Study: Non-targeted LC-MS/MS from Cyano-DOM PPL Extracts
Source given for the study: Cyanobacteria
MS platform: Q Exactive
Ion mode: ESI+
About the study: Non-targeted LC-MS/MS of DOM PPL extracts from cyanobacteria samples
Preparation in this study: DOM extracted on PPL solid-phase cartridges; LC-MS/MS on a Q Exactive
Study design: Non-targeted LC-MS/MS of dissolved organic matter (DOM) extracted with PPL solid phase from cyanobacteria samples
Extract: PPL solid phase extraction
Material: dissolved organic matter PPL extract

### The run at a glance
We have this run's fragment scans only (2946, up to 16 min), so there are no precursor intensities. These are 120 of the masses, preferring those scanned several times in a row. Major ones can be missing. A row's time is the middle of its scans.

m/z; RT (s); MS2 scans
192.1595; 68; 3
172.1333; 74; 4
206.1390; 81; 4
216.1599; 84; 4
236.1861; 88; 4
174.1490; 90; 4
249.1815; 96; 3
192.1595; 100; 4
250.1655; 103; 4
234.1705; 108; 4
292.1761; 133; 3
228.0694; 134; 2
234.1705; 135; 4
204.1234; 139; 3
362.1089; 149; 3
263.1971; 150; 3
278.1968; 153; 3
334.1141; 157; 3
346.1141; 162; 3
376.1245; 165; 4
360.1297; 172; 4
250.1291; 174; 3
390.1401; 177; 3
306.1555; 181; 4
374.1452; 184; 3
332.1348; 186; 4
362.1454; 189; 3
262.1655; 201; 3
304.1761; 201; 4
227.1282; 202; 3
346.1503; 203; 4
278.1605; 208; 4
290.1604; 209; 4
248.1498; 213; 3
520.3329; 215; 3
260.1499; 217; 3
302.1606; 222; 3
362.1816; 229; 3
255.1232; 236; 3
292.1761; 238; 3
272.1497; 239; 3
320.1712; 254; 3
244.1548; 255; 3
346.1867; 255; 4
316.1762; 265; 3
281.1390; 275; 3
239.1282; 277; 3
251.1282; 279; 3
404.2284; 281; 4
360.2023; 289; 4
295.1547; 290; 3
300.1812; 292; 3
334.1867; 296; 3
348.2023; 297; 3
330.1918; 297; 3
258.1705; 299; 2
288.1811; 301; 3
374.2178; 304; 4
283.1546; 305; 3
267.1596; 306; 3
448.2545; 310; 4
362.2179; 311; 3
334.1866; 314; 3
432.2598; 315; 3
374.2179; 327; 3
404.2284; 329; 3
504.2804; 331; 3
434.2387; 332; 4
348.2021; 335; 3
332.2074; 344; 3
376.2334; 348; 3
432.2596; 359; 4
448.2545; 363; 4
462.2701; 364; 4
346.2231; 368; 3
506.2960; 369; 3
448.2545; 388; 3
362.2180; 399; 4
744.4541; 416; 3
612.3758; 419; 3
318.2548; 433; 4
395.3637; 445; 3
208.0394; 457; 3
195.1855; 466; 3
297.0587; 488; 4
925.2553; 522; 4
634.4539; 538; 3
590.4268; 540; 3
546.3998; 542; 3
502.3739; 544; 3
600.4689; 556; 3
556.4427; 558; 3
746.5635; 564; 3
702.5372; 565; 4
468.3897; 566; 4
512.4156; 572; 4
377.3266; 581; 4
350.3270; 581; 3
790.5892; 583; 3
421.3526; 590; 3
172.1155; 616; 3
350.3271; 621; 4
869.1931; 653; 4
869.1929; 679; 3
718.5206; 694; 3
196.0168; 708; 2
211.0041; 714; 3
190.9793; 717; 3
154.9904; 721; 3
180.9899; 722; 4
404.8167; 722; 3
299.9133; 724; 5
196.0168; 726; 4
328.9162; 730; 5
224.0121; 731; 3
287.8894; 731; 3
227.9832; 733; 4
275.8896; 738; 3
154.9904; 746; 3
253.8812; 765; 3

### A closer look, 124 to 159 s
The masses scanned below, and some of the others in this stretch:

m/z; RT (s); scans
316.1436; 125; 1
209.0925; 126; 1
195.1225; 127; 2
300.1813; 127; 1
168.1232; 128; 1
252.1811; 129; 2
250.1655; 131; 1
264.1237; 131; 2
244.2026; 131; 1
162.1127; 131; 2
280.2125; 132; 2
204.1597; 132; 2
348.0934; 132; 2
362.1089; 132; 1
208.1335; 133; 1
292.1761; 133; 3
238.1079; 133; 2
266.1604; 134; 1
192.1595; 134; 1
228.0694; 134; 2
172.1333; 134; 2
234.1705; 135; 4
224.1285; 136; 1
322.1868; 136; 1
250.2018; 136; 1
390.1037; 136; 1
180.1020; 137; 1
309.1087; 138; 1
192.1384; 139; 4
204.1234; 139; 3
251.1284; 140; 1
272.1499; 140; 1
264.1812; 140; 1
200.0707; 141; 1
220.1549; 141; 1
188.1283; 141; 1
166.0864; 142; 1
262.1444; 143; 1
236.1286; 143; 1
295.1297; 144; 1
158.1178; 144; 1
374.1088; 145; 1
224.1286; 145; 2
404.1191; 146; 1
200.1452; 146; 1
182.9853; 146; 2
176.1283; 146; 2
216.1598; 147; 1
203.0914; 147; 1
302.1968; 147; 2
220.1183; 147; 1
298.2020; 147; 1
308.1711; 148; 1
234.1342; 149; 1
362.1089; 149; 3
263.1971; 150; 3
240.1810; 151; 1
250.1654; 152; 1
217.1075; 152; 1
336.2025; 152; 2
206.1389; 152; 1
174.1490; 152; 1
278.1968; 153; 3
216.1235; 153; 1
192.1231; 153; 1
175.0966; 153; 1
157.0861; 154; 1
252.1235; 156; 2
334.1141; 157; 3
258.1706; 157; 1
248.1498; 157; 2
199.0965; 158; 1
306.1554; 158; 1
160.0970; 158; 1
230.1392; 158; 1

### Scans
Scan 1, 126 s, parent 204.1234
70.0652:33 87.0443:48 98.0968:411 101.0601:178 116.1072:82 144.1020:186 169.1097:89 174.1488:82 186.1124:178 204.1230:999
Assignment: Ion formula C9H18NO4+; adduct and structure open. Confidence 1.00.
Peak assignments:
- 70.0652 C4H8N+
- 87.0443 C4H7O2+
- 98.0968 C6H12N+
- 101.0601 C5H9O2+
- 116.1072 C6H14NO+ (C3H4O3 lost)
- 144.1020 C7H14NO2+ (C2H4O2 lost)
- 186.1124 C9H16NO3+ (H2O lost)
- 204.1230 precursor

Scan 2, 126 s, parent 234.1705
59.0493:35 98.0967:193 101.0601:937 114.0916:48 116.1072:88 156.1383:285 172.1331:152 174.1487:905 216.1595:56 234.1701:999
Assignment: Ion formula C11H24NO4+; adduct and structure open. Confidence 1.00.
Peak assignments:
- 98.0967 C6H12N+
- 101.0601 C5H9O2+
- 114.0916 C6H12NO+
- 116.1072 C6H14NO+
- 156.1383 C9H18NO+ (C2H6O3 lost)
- 172.1331 C9H18NO2+ (C2H6O2 lost)
- 174.1487 C9H20NO2+ (C2H4O2 lost)
- 216.1595 C11H22NO3+ (H2O lost)
- 234.1701 precursor

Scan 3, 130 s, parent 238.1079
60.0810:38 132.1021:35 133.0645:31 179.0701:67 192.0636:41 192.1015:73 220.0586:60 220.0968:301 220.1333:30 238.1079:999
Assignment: Ion C12H16NO4+, likely [M+H]+ of C12H15NO4; structure open. Confidence 0.84.
Peak assignments:
- 60.0810 C3H10N+
- 133.0645 C9H9O+
- 179.0701 C10H11O3+ (C2H5NO lost)
- 192.1015 C11H14NO2+ (CH2O2 lost)
- 220.0968 C12H14NO3+ (H2O lost)
- 238.1079 precursor

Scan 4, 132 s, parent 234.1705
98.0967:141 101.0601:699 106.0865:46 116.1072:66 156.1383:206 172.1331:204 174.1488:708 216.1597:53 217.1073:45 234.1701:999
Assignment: Ion formula C11H24NO4+; adduct and structure open. Confidence 1.00.
Peak assignments:
- 98.0967 C6H12N+
- 101.0601 C5H9O2+
- 106.0865 C4H12NO2+
- 116.1072 C6H14NO+
- 156.1383 C9H18NO+ (C2H6O3 lost)
- 172.1331 C9H18NO2+ (C2H6O2 lost)
- 174.1488 C9H20NO2+ (C2H4O2 lost)
- 216.1597 C11H22NO3+ (H2O lost)
- 234.1701 precursor

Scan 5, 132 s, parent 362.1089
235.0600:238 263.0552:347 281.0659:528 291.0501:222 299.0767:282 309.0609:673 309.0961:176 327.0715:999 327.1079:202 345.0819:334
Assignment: Ion C14H20NO10+, likely [M+NH4]+ of C14H16O10; structure open. Confidence 0.98.
Peak assignments:
- 235.0600 C12H11O5+
- 263.0552 C13H11O6+
- 281.0659 C13H13O7+
- 291.0501 C14H11O7+
- 299.0767 C13H15O8+ (CH5NO2 lost)
- 309.0609 C14H13O8+ (2 H2O + NH3 lost)
- 327.0715 C14H15O9+ (H2O + NH3 lost)
- 345.0819 C14H17O10+ (NH3 lost)

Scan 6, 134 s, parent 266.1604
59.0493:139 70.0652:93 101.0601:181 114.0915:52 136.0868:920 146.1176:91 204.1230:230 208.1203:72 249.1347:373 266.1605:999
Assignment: Best ion formula, uncertain: C11H24NO6+. This ion alone may not settle the call. Confidence 0.51.
Peak assignments:
- 59.0493 C3H7O+
- 70.0652 C4H8N+
- 101.0601 C5H9O2+
- 114.0915 C6H12NO+
- 146.1176 C7H16NO2+
- 204.1230 C9H18NO4+ (C2H6O2 lost)
- 249.1347 C11H21O6+ (NH3 lost)
- 266.1605 precursor

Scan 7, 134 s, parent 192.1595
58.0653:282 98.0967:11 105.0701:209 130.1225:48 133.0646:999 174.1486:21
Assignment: Ion formula C9H22NO3+; adduct and structure open.

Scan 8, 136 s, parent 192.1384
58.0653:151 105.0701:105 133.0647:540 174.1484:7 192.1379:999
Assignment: Ion formula C12H18NO+; adduct and structure open. Confidence 0.91.
Peak assignments:
- 58.0653 C3H8N+
- 105.0701 C8H9+ (C4H9NO lost)
- 133.0647 C9H9O+ (C3H9N lost)
- 192.1379 precursor

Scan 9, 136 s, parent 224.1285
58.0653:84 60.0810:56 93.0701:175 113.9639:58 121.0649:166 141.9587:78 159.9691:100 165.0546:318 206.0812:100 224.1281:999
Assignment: Ion formula C12H18NO3+; adduct and structure open. Confidence 1.00.
Peak assignments:
- 58.0653 C3H8N+
- 60.0810 C3H10N+
- 93.0701 C7H9+
- 121.0649 C8H9O+
- 165.0546 C9H9O3+ (C3H9N lost)
- 224.1281 precursor

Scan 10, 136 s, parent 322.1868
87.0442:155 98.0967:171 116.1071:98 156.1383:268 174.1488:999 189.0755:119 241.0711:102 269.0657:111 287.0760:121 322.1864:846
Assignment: Best ion formula, uncertain: C14H28NO7+. Confidence 0.53.
Peak assignments:
- 87.0442 C4H7O2+
- 98.0967 C6H12N+
- 116.1071 C6H14NO+
- 156.1383 C9H18NO+
- 174.1488 C9H20NO2+
- 189.0755 C8H13O5+
- 322.1864 precursor

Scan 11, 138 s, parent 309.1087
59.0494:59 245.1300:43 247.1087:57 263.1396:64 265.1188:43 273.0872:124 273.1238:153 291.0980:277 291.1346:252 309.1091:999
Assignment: Ion C14H17N2O6+, likely [M+H]+ of C14H16N2O6; structure open. Confidence 0.78.
Peak assignments:
- 59.0494 C3H7O+
- 247.1087 C13H15N2O3+ (CH2O3 lost)
- 265.1188 C13H17N2O4+ (CO2 lost)
- 273.0872 C14H13N2O4+ (2 H2O lost)
- 291.0980 C14H15N2O5+ (H2O lost)
- 309.1091 precursor
Ranked candidates for C14H16N2O6 [M+H]+:
- COc1c2n(cc(C(=O)O)c1=O)CC1OCCC(C)N1C2=O (0.15)
- something else (0.85)

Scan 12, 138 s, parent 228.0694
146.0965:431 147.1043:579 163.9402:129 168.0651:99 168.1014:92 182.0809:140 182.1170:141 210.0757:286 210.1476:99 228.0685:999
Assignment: Ion C10H14NO3S+, likely [M+H]+ of C10H13NO3S; structure open. Confidence 0.81.
Peak assignments:
- 146.0965 C10H12N+ (H2O3S lost)
- 147.1043 C10H13N+•
- 168.0651 C8H10NO3+ (C2H4S lost)
- 168.1014 C9H14NO2+ (COS lost)
- 182.0809 C9H12NO3+ (CH2S lost)
- 228.0685 precursor

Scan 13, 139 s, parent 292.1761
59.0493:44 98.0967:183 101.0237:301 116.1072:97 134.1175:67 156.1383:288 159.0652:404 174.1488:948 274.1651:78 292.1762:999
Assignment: Ion C13H26NO6+, likely [M+H]+ of C13H25NO6; structure open. Confidence 0.91.
Peak assignments:
- 59.0493 C3H7O+
- 98.0967 C6H12N+
- 101.0237 C4H5O3+
- 116.1072 C6H14NO+
- 134.1175 C6H16NO2+
- 156.1383 C9H18NO+
- 159.0652 C7H11O4+
- 174.1488 C9H20NO2+
- 274.1651 C13H24NO5+ (H2O lost)
- 292.1762 precursor

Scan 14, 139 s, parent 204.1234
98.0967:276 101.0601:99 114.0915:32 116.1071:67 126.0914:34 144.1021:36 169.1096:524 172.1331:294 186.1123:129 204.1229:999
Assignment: Ion formula C9H18NO4+; adduct and structure open. Confidence 1.00.
Peak assignments:
- 98.0967 C6H12N+
- 101.0601 C5H9O2+
- 114.0915 C6H12NO+ (C3H6O3 lost)
- 116.1071 C6H14NO+ (C3H4O3 lost)
- 126.0914 C7H12NO+ (C2H6O3 lost)
- 144.1021 C7H14NO2+ (C2H4O2 lost)
- 186.1123 C9H16NO3+ (H2O lost)
- 204.1229 precursor

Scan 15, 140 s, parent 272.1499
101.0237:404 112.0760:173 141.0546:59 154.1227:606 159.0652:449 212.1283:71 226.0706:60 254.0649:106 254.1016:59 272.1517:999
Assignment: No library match. Candidate ion formulas, none certain: C13H22NO5+, score 0.86. If right, neutral C13H21NO5, [M+H]+. Assuming C13H22NO5+: peaks explained: 212.1283 C11H18NO3+, 159.0652 C7H11O4+, 154.1227 C9H16NO+, 141.0546 C7H9O3+, 112.0760 C6H10NO+, 101.0237 C4H5O3+. Losses from the precursor: C2H4O2 to 212.1283.

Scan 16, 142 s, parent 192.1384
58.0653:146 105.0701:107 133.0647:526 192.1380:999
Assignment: Ion formula C12H18NO+; adduct and structure open. Confidence 0.91.
Peak assignments:
- 58.0653 C3H8N+
- 105.0701 C8H9+ (C4H9NO lost)
- 133.0647 C9H9O+ (C3H9N lost)
- 192.1380 precursor

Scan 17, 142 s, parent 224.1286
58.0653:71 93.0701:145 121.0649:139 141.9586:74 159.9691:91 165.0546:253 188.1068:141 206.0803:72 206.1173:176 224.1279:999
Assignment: Ion formula C12H18NO3+; adduct and structure open. Confidence 0.99.
Peak assignments:
- 58.0653 C3H8N+
- 93.0701 C7H9+
- 121.0649 C8H9O+
- 165.0546 C9H9O3+ (C3H9N lost)
- 188.1068 C12H14NO+ (2 H2O lost)
- 206.1173 C12H16NO2+ (H2O lost)
- 224.1279 precursor

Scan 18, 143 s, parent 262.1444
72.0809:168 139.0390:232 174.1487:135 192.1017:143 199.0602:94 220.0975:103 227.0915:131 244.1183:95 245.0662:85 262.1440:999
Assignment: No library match. Candidate ion formulas, none certain: C15H20NO3+, score 0.23. Losses from the precursor: C3H6 to 220.0975. Small ions: 72.0809 C4H10N+.

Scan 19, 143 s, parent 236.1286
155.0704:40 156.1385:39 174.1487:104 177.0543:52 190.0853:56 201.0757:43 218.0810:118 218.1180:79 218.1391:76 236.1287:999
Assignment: Ion formula C13H18NO3+; adduct and structure open. This scan alone may not settle the call. Confidence 0.94.
Peak assignments:
- 155.0704 C8H11O3+ (C5H7N lost)
- 177.0543 C10H9O3+ (C3H9N lost)
- 190.0853 C11H12NO2+ (C2H6O lost)
- 218.1180 C13H16NO2+ (H2O lost)
- 236.1287 precursor
Ranked candidates for C13H17NO3 [M+H]+:
- Propylone, CCCNC(C)C(=O)c1ccc2c(c1)OCO2 (0.09)
- CCCNC(C)C(=O)c1ccc(C(=O)O)cc1 (in silico) (0.06)
- something else (0.85)

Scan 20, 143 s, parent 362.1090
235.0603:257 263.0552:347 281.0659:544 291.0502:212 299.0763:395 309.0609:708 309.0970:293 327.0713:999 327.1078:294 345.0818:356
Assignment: Ion C14H20NO10+, likely [M+NH4]+ of C14H16O10; structure open. Confidence 0.99.
Peak assignments:
- 235.0603 C12H11O5+
- 263.0552 C13H11O6+
- 281.0659 C13H13O7+
- 291.0502 C14H11O7+
- 299.0763 C13H15O8+ (CH5NO2 lost)
- 309.0609 C14H13O8+ (2 H2O + NH3 lost)
- 327.0713 C14H15O9+ (H2O + NH3 lost)
- 345.0818 C14H17O10+ (NH3 lost)

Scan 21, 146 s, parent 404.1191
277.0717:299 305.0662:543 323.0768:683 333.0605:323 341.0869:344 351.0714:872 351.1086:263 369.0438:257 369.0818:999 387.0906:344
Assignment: Reads as metal adduct ion. Confidence 0.65.

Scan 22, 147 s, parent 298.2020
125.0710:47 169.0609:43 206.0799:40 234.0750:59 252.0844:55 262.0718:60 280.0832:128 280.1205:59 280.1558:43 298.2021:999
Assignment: Best ion formula, uncertain: C16H28NO4+.

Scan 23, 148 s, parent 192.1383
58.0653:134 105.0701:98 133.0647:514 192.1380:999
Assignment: Ion formula C12H18NO+; adduct and structure open. Confidence 0.91.
Peak assignments:
- 58.0653 C3H8N+
- 105.0701 C8H9+ (C4H9NO lost)
- 133.0647 C9H9O+ (C3H9N lost)
- 192.1380 precursor

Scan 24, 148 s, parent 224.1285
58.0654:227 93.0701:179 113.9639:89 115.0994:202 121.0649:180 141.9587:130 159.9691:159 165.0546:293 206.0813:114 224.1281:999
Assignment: Ion formula C12H18NO3+; adduct and structure open. Confidence 1.00.
Peak assignments:
- 58.0654 C3H8N+
- 93.0701 C7H9+
- 121.0649 C8H9O+
- 165.0546 C9H9O3+ (C3H9N lost)
- 224.1281 precursor

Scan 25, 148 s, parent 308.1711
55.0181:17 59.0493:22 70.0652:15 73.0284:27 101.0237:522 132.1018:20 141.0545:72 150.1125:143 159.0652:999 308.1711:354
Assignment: Best ion formula, uncertain: C13H26NO7+. Confidence 0.85.
Peak assignments:
- 101.0237 C4H5O3+
- 141.0545 C7H9O3+
- 150.1125 C6H16NO3+
- 159.0652 C7H11O4+
- 308.1711 precursor

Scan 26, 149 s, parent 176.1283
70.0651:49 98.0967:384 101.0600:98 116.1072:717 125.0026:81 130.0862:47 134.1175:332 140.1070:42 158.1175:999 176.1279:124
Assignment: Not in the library, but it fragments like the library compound (CCCNC(C(=O)O)C(C)O) offset by +14.0157 = +CH2. Ion C8H18NO3+, neutral C8H17NO3. Likely change: one more CH2 (methylated form or homolog). Treat the relationship as a lead only.
Peak assignments:
- 70.0651 C4H8N+
- 98.0967 C6H12N+ (C2H6O3 lost)
- 116.1072 C6H14NO+ (C2H4O2 lost)
- 130.0862 C6H12NO2+ (C2H6O lost)
- 140.1070 C8H14NO+ (2 H2O lost)
- 158.1175 C8H16NO2+ (H2O lost)
- 176.1279 precursor

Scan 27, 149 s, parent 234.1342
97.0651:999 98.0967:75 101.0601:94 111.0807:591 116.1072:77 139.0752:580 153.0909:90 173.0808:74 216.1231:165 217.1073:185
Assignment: Ion formula C10H20NO5+; adduct and structure open. Confidence 1.00.
Peak assignments:
- 97.0651 C6H9O+
- 101.0601 C5H9O2+
- 111.0807 C7H11O+
- 139.0752 C8H11O2+
- 153.0909 C9H13O2+
- 173.0808 C8H13O4+ (C2H7NO lost)
- 216.1231 C10H18NO4+ (H2O lost)
- 217.1073 C10H17O5+ (NH3 lost)

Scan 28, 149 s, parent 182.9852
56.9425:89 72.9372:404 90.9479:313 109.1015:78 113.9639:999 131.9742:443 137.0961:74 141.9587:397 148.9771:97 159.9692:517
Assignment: Reads as inorganic or metal-containing ion. Confidence 0.80.

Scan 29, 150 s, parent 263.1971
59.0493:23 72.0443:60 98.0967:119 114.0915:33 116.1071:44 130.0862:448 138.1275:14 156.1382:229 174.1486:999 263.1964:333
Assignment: Ion C12H27N2O4+, likely [M+H]+ of C12H26N2O4; structure open. Confidence 0.98.
Peak assignments:
- 72.0443 C3H6NO+
- 98.0967 C6H12N+
- 116.1071 C6H14NO+
- 130.0862 C6H12NO2+
- 156.1382 C9H18NO+
- 174.1486 C9H20NO2+ (C3H7NO2 lost)
- 263.1964 precursor

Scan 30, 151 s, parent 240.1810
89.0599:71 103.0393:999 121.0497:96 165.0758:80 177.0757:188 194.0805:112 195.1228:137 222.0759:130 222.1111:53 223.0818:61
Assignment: Ion C10H26NO5+, likely [M+NH4]+ of C10H22O5; structure open. Confidence 0.78.
Peak assignments:
- 89.0599 C4H9O2+
- 103.0393 C4H7O3+
- 121.0497 C4H9O4+
- 195.1228 C8H19O5+ (C2H7N lost)

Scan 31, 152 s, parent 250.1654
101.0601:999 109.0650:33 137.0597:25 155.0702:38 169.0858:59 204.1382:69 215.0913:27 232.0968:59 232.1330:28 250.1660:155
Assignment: Ion formula C11H24NO5+; adduct and structure open. Confidence 0.97.
Peak assignments:
- 101.0601 C5H9O2+
- 169.0858 C9H13O3+
- 250.1660 precursor

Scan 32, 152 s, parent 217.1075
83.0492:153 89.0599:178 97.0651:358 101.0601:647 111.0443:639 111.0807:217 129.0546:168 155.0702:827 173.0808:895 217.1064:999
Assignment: Tentatively Lactone G (AA-DEG), O=C1CCCCC(=O)OCCOCCO1 or a related isomer (C10H16O5, [M+H]+). Confidence 0.59.
Peak assignments:
- 83.0492 C5H7O+
- 89.0599 C4H9O2+
- 97.0651 C6H9O+
- 101.0601 C5H9O2+
- 111.0443 C6H7O2+
- 111.0807 C7H11O+
- 129.0546 C6H9O3+ (C4H8O2 lost)
- 155.0702 C8H11O3+ (C2H6O2 lost)
- 173.0808 C8H13O4+ (C2H4O lost)
- 217.1064 precursor
Ranked candidates for C10H16O5 [M+H]+:
- Lactone G (AA-DEG), O=C1CCCCC(=O)OCCOCCO1 (0.30)
- something else (0.70)

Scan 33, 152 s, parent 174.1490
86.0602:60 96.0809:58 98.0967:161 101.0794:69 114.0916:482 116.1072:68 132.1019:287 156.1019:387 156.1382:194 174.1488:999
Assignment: Ion C9H20NO2+, likely [M+H]+ of C9H19NO2; structure open. Confidence 0.95.
Peak assignments:
- 86.0602 C4H8NO+ (C5H12O lost)
- 96.0809 C6H10N+
- 98.0967 C6H12N+ (C3H8O2 lost)
- 114.0916 C6H12NO+ (C3H8O lost)
- 116.1072 C6H14NO+ (C3H6O lost)
- 132.1019 C6H14NO2+ (C3H6 lost)
- 156.1382 C9H18NO+ (H2O lost)
- 174.1488 precursor

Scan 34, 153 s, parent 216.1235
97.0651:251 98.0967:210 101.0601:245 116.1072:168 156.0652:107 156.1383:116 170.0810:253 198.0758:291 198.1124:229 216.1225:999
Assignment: Ion C10H18NO4+, likely [M+H]+ of C10H17NO4; structure open. Confidence 0.86.
Peak assignments:
- 97.0651 C6H9O+
- 98.0967 C6H12N+
- 101.0601 C5H9O2+
- 116.1072 C6H14NO+
- 156.0652 C7H10NO3+ (C3H8O lost)
- 170.0810 C8H12NO3+ (C2H6O lost)
- 198.1124 C10H16NO3+ (H2O lost)
- 216.1225 precursor

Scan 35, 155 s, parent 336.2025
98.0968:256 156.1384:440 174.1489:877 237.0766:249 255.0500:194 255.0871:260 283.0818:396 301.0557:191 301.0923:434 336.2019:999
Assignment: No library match. No formula scored well. Losses from the precursor: C6H10O5 to 174.1489, C6H12O6 to 156.1384. Small ions: 98.0968 C6H12N+.

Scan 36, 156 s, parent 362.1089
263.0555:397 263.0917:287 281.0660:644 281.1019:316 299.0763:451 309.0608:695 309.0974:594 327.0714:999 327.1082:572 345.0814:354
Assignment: Ion C14H20NO10+, likely [M+NH4]+ of C14H16O10; structure open. Confidence 0.99.
Peak assignments:
- 263.0555 C13H11O6+
- 281.0660 C13H13O7+
- 299.0763 C13H15O8+ (CH5NO2 lost)
- 309.0608 C14H13O8+ (2 H2O + NH3 lost)
- 327.0714 C14H15O9+ (H2O + NH3 lost)
- 345.0814 C14H17O10+ (NH3 lost)

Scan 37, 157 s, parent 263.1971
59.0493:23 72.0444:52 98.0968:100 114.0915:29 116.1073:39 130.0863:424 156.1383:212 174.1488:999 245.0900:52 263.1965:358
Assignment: Ion C12H27N2O4+, likely [M+H]+ of C12H26N2O4; structure open. Confidence 0.98.
Peak assignments:
- 72.0444 C3H6NO+
- 98.0968 C6H12N+
- 130.0863 C6H12NO2+
- 156.1383 C9H18NO+
- 174.1488 C9H20NO2+ (C3H7NO2 lost)
- 263.1965 precursor

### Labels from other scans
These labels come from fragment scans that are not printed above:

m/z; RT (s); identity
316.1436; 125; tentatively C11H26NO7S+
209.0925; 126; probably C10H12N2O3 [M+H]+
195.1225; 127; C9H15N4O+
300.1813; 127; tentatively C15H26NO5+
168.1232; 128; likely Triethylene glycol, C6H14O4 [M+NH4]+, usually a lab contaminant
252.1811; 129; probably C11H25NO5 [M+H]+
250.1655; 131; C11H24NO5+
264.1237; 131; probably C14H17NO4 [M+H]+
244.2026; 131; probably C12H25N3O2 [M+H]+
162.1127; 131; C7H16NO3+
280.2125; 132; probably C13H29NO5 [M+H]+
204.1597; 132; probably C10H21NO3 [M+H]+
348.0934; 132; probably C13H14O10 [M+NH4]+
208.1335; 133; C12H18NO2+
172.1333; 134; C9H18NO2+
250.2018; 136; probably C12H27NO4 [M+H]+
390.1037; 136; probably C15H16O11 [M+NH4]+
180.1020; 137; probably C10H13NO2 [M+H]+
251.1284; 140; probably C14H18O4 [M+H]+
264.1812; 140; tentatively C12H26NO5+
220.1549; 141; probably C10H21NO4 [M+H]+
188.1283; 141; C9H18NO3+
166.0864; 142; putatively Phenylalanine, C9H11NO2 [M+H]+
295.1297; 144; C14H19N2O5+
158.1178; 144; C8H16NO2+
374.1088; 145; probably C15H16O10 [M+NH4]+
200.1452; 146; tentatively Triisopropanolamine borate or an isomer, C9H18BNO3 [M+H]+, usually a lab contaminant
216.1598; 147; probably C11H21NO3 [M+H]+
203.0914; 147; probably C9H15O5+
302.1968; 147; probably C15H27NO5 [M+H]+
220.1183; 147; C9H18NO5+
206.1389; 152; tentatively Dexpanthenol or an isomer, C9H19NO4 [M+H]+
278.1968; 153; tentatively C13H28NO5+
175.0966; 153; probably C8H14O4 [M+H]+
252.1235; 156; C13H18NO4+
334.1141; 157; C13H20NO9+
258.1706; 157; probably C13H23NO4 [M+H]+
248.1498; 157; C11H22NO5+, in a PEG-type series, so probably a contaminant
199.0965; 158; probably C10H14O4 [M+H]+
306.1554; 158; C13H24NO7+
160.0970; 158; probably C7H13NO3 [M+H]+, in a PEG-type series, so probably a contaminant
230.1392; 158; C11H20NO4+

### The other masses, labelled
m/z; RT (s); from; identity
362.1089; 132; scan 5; probably C14H16O10 [M+NH4]+
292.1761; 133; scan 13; probably C13H25NO6 [M+H]+, in a PEG-type series, so probably a contaminant
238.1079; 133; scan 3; probably C12H15NO4 [M+H]+
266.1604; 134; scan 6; tentatively C11H24NO6+
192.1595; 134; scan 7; probably C9H22NO3+
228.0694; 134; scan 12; probably C10H13NO3S [M+H]+
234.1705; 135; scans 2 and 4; C11H24NO4+
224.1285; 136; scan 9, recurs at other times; C12H18NO3+ (perhaps background, or a peak's tail)
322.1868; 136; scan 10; tentatively C14H28NO7+
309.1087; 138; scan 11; probably C14H16N2O6 [M+H]+
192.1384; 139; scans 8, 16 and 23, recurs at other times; C12H18NO+ (perhaps background, or a peak's tail)
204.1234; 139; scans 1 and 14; C9H18NO4+, in a PEG-type series, so probably a contaminant
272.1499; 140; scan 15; unknown
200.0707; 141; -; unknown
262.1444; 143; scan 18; unknown
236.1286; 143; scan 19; probably C13H18NO3+
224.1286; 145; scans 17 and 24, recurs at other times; C12H18NO3+ (perhaps background, or a peak's tail)
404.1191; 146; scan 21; probably a metal adduct ion
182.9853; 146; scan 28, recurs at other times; probably an inorganic or metal-containing ion (perhaps background, or a peak's tail)
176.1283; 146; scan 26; C8H18NO3+
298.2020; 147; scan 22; tentatively C16H28NO4+
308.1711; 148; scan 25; tentatively C13H26NO7+
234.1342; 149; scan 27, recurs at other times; C10H20NO5+ (perhaps background, or a peak's tail)
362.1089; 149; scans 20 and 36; probably C14H16O10 [M+NH4]+
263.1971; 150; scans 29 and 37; probably C12H26N2O4 [M+H]+
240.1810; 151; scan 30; probably C10H22O5 [M+NH4]+
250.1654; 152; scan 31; C11H24NO5+
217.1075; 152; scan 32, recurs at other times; tentatively Lactone G (AA-DEG) or an isomer, C10H16O5 [M+H]+, usually a lab contaminant (perhaps background, or a peak's tail)
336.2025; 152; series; probably a PEG-type polymer or detergent, one of a series with steps of C2H4O
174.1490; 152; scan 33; probably C9H19NO2 [M+H]+
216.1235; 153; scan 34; probably C10H17NO4 [M+H]+
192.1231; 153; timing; probably [M+NH4]+ of the molecule that gives 175.0966 (C8H14O4)
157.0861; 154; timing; probably [M+H-H2O]+ of the molecule that gives 175.0966 (C8H14O4)

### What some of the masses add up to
- At 153 s, 3 masses probably come from one molecule, C8H14O4: 175.0966 [M+H]+, 192.1231 [M+NH4]+ and 157.0861 [M+H-H2O]+.